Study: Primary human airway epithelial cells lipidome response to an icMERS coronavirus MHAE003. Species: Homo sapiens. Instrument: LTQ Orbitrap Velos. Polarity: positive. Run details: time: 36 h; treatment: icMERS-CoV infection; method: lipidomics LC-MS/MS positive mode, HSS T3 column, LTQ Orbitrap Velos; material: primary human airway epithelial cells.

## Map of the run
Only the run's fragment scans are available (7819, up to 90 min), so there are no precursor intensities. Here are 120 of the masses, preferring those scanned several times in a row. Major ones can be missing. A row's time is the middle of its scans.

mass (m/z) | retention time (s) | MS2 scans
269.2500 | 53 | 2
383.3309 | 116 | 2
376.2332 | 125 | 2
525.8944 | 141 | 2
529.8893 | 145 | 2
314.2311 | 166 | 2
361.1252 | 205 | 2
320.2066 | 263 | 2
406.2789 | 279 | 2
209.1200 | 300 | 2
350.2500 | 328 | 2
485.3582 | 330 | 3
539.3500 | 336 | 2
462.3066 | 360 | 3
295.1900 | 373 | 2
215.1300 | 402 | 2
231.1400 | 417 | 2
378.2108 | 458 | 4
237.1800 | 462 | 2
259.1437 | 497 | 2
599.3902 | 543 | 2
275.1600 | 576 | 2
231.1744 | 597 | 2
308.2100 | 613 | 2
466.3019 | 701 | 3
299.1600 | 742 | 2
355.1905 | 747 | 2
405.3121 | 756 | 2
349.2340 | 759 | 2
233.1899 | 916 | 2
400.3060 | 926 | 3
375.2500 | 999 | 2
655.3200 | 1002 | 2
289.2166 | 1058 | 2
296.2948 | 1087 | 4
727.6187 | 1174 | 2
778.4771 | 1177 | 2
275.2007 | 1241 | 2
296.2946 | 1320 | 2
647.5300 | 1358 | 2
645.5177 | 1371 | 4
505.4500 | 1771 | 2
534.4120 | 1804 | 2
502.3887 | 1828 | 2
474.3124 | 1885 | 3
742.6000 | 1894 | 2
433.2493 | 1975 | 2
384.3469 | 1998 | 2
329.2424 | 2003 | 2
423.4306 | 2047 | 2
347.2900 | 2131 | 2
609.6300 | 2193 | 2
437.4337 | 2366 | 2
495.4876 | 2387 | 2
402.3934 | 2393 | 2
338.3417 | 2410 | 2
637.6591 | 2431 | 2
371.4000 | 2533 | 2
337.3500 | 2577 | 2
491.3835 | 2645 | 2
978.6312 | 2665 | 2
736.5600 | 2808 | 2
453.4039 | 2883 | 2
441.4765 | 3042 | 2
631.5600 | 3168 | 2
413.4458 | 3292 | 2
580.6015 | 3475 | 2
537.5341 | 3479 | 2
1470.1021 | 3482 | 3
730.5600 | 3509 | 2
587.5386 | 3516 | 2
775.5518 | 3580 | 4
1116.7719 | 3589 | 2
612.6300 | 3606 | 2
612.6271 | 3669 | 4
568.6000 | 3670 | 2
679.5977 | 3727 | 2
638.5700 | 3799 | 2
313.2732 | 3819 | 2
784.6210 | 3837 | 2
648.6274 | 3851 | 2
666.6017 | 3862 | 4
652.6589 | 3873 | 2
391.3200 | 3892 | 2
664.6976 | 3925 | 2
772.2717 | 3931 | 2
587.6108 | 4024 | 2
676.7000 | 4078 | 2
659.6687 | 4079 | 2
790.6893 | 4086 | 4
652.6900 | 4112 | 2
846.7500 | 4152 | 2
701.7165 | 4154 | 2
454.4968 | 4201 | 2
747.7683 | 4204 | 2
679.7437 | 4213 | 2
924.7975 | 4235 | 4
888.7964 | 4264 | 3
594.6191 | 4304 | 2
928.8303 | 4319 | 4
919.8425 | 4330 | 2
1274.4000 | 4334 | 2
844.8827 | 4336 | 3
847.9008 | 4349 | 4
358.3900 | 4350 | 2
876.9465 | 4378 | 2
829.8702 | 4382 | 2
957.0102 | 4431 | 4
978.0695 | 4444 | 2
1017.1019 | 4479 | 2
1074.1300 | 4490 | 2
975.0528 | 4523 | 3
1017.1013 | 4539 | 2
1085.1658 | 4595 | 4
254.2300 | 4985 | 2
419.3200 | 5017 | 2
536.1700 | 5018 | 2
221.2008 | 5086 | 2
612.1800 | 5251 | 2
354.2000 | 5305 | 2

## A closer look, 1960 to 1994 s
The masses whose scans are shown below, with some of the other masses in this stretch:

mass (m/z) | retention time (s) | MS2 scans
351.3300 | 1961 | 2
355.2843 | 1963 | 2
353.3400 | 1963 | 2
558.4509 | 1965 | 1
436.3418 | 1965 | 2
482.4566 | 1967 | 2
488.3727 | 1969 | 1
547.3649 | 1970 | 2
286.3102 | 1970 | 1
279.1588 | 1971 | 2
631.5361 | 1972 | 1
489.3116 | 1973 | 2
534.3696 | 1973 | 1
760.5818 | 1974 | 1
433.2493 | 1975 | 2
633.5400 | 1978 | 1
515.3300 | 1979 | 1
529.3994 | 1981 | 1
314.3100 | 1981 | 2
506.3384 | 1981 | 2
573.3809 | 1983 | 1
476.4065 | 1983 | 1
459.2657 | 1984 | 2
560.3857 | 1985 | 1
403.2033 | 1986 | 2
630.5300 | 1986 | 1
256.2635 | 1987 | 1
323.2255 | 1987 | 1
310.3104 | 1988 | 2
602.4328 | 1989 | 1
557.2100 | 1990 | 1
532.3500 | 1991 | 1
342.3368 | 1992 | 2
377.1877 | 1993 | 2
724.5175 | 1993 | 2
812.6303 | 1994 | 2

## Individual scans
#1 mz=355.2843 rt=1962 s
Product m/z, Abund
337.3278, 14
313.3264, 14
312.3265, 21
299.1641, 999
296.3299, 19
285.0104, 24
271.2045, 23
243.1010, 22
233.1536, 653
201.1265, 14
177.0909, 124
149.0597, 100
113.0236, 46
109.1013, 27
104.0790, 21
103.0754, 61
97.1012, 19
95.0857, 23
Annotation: Ion formula probably C21H39O4+. This scan alone may not settle the call.

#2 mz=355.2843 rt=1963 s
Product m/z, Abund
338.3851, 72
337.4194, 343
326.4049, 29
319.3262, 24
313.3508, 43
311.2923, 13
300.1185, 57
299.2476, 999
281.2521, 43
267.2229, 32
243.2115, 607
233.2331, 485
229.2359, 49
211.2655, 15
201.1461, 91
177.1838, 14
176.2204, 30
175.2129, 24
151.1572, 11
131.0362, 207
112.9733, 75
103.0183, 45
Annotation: Ion formula probably C21H39O4+. This scan alone may not settle the call. Some main peaks are unassigned, so the spectrum may be mixed.

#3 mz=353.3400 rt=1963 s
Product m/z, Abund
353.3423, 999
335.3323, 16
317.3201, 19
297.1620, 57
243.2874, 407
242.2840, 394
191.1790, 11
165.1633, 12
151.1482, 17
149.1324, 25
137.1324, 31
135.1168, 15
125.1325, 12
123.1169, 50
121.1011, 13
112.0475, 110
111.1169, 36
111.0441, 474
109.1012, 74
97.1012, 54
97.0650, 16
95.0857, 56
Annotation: Low-mass fragments fit 149.1324 C11H17+, 137.1324 C10H17+, 123.1169 C9H15+, 111.1169 C8H15+, 109.1012 C8H13+, 97.1012 C7H13+, 95.0857 C7H11+.

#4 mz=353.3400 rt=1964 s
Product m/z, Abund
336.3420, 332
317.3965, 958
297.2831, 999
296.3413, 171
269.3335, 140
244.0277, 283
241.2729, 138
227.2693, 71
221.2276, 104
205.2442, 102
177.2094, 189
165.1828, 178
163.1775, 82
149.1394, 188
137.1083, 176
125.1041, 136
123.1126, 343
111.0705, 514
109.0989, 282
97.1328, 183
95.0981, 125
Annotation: Low-mass fragments fit 149.1394 C5H17N4O+, 137.1083 C8H13N2+.

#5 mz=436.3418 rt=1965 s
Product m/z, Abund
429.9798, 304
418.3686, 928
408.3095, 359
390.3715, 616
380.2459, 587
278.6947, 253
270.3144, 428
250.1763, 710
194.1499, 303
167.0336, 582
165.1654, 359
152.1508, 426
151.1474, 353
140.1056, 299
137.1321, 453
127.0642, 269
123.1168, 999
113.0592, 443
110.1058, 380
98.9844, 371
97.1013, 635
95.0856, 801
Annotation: Ion formula probably C26H46NO4+.

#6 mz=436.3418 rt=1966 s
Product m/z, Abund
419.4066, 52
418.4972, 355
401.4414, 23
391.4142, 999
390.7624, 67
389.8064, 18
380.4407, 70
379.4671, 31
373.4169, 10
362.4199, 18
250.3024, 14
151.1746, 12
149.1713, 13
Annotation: Ion formula probably C26H46NO4+. This scan alone may not settle the call. Some main peaks are unassigned, so the spectrum may be mixed.

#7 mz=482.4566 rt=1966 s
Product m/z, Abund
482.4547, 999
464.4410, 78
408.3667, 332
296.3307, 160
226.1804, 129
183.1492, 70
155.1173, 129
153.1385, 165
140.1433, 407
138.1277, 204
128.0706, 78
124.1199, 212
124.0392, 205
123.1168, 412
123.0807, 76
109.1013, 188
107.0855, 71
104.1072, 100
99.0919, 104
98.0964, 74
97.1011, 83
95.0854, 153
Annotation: Low-mass fragments fit 153.1385 C9H17N2+, 140.1433 C9H18N+, 138.1277 C9H16N+, 123.1168 C9H15+, 109.1013 C8H13+, 107.0855 C8H11+, 104.1072 C5H14NO+, 99.0919 C5H11N2+, 98.0964 C6H12N+, 97.1011 C7H13+, 95.0854 C7H11+. Commonly read as 104.1072 (choline), though other structures fit.

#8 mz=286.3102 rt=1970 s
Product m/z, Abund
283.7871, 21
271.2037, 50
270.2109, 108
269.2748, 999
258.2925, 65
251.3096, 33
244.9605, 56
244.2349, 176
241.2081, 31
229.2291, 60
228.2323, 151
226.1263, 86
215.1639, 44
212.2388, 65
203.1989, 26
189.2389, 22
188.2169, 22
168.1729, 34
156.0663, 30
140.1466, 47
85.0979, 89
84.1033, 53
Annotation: Ion formula probably C18H40NO+. Some main peaks are unassigned, so the spectrum may be mixed.

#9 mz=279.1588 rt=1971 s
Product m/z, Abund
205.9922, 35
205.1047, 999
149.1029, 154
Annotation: Ion formula C16H23O4+; adduct and structure open. This scan alone may not settle the call. Some main peaks are unassigned, so the spectrum may be mixed.

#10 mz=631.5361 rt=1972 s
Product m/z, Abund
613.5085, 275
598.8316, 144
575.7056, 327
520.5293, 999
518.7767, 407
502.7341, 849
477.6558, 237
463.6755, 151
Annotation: Likely inorganic or metal-containing ion. This scan alone may not settle the call. (p = 0.75)

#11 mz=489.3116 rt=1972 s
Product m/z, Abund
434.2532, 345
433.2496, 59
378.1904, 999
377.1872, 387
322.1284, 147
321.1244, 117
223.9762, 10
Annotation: Ion formula C29H46O4P+; adduct and structure open. This scan alone may not settle the call. Some main peaks are unassigned, so the spectrum may be mixed.

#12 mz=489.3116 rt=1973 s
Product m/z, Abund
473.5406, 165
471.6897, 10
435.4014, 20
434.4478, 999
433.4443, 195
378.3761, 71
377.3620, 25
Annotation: Ion formula C29H46O4P+; adduct and structure open. This scan alone may not settle the call. Some main peaks are unassigned, so the spectrum may be mixed.

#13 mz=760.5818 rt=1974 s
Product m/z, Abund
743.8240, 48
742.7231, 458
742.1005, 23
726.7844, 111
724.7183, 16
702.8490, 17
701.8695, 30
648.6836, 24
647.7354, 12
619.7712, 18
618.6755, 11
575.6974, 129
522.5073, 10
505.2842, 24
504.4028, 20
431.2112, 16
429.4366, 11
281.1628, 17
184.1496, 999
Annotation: Ion formula probably C42H83NO8P+. This scan alone may not settle the call. Some main peaks are unassigned, so the spectrum may be mixed.

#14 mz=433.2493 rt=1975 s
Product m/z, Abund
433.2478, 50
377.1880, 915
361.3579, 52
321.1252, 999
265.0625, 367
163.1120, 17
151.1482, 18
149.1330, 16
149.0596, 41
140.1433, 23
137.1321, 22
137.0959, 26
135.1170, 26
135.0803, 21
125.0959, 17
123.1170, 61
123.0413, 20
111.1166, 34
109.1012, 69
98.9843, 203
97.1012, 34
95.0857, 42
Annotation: Likely formula C25H37O4P ([M+H]+, ion C25H38O4P+). (p = 0.84).
Assigned peaks: 433.2478 = C25H38O4P+ (precursor); 377.1880 = C21H30O4P+ loss of C4H8; 321.1252 = C17H22O4P+; 265.0625 = C13H14O4P+; 123.1170 = C9H15+; 109.1012 = C8H13+; 98.9843 = H4O4P+; 95.0857 = C7H11+

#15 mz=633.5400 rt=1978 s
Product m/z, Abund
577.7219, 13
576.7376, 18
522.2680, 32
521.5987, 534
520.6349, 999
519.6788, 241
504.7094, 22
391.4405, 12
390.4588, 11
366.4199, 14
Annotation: Likely inorganic or metal-containing ion. This scan alone may not settle the call. (p = 0.77)

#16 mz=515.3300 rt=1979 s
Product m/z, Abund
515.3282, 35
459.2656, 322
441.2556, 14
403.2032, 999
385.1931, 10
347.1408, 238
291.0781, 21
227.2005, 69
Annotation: Likely formula C31H47O4P ([M+H]+, ion C31H48O4P+). (p = 0.85).
Assigned peaks: 515.3282 = C31H48O4P+ (precursor); 459.2656 = C27H40O4P+ loss of C4H8; 403.2032 = C23H32O4P+; 347.1408 = C19H24O4P+

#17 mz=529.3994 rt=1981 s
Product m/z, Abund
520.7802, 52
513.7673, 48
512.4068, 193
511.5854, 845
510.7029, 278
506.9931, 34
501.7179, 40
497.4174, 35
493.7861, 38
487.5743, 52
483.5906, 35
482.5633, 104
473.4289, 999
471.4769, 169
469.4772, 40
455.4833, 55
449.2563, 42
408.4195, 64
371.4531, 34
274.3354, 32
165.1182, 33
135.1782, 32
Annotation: Ion formula probably C32H53N2O4+. Another ion of the same compound would help confirm this. Some main peaks are unassigned, so the spectrum may be mixed.

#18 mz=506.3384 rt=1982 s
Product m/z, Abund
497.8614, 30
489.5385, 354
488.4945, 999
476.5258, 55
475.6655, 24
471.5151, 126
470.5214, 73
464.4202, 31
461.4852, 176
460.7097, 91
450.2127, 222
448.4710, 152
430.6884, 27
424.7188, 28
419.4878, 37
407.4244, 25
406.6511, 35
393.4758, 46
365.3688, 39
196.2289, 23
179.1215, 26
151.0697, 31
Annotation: Ion formula probably C29H49NO4P+. Another ion of the same compound would help confirm this. Some main peaks are unassigned, so the spectrum may be mixed.

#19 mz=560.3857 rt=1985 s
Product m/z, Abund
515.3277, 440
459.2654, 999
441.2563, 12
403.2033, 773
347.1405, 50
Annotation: Ranked ion formulas (unconfirmed): C33H55NO4P+, score 0.18. Mass differences fit C2H7N to 515.3277.

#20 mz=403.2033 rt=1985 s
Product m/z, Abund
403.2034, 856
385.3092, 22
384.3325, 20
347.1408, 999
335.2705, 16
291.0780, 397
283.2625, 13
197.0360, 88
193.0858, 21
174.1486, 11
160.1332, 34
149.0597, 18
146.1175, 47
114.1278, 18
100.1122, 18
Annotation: Ion formula probably C23H32O4P+. (p = 0.60).
Ranked candidates for C23H31O4P [M+H]+: Cc1cc2c(c(C(C)(C)C)c1)OP(=O)(O)Oc1c(cc(C)cc1C(C)(C)C)C2 0.16; other 0.84
Assigned peaks: 403.2034 = C23H32O4P+ (precursor); 347.1408 = C19H24O4P+ loss of C4H8; 291.0780 = C15H16O4P+; 197.0360 = C9H10O3P+

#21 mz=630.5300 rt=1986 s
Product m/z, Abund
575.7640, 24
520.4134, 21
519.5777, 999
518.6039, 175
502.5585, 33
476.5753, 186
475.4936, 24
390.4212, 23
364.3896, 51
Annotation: Likely inorganic or metal-containing ion. This scan alone may not settle the call. (p = 0.73)

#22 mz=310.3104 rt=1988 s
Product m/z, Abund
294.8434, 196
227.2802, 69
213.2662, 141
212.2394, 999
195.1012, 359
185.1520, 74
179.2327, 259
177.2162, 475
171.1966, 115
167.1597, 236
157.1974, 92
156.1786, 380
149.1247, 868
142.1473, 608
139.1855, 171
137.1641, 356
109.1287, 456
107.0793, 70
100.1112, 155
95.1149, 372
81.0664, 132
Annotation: Ion formula probably C20H40NO+. Some main peaks are unassigned, so the spectrum may be mixed.

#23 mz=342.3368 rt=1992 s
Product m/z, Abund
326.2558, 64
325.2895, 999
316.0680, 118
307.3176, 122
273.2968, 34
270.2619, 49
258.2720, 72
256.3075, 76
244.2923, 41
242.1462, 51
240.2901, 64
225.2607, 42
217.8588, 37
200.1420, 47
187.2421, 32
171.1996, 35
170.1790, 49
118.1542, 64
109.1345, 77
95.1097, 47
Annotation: Ion formula C21H44NO2+; adduct and structure open. This scan alone may not settle the call. Some main peaks are unassigned, so the spectrum may be mixed.

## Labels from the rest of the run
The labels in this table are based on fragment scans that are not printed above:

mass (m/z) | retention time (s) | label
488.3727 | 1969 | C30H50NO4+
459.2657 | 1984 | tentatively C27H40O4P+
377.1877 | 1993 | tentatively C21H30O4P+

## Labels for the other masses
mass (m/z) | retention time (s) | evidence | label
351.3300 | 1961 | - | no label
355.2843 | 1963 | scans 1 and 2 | tentatively C21H39O4+
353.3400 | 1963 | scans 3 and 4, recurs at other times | no label (perhaps background, or a peak's tail)
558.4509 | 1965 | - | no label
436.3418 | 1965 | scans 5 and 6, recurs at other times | tentatively C26H46NO4+ (perhaps background, or a peak's tail)
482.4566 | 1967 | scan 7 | no label
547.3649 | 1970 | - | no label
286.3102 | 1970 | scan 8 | tentatively C18H40NO+ (the spectrum may be mixed)
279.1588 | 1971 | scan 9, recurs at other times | probably C16H23O4+ (the spectrum may be mixed) (perhaps background, or a peak's tail)
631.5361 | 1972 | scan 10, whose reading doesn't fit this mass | no label
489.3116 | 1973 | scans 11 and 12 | probably C29H46O4P+ (the spectrum may be mixed)
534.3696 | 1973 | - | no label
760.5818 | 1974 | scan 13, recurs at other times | tentatively C42H83NO8P+ (the spectrum may be mixed) (perhaps background, or a peak's tail)
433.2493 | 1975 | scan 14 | probably C25H37O4P [M+H]+
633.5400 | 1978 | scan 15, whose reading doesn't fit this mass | no label
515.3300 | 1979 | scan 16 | probably C31H47O4P [M+H]+
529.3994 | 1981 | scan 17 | tentatively C32H53N2O4+ (the spectrum may be mixed)
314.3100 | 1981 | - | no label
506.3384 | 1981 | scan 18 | tentatively C29H49NO4P+ (the spectrum may be mixed)
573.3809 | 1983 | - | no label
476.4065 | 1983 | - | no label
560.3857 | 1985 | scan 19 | no label
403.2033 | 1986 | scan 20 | tentatively C23H32O4P+
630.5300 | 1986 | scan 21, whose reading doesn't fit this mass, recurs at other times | no label (perhaps background, or a peak's tail)
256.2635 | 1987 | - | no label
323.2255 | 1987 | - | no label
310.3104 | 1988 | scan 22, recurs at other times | tentatively C20H40NO+ (the spectrum may be mixed) (perhaps background, or a peak's tail)
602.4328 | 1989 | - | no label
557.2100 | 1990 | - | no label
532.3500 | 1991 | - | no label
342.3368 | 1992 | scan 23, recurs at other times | probably C21H44NO2+ (the spectrum may be mixed) (perhaps background, or a peak's tail)
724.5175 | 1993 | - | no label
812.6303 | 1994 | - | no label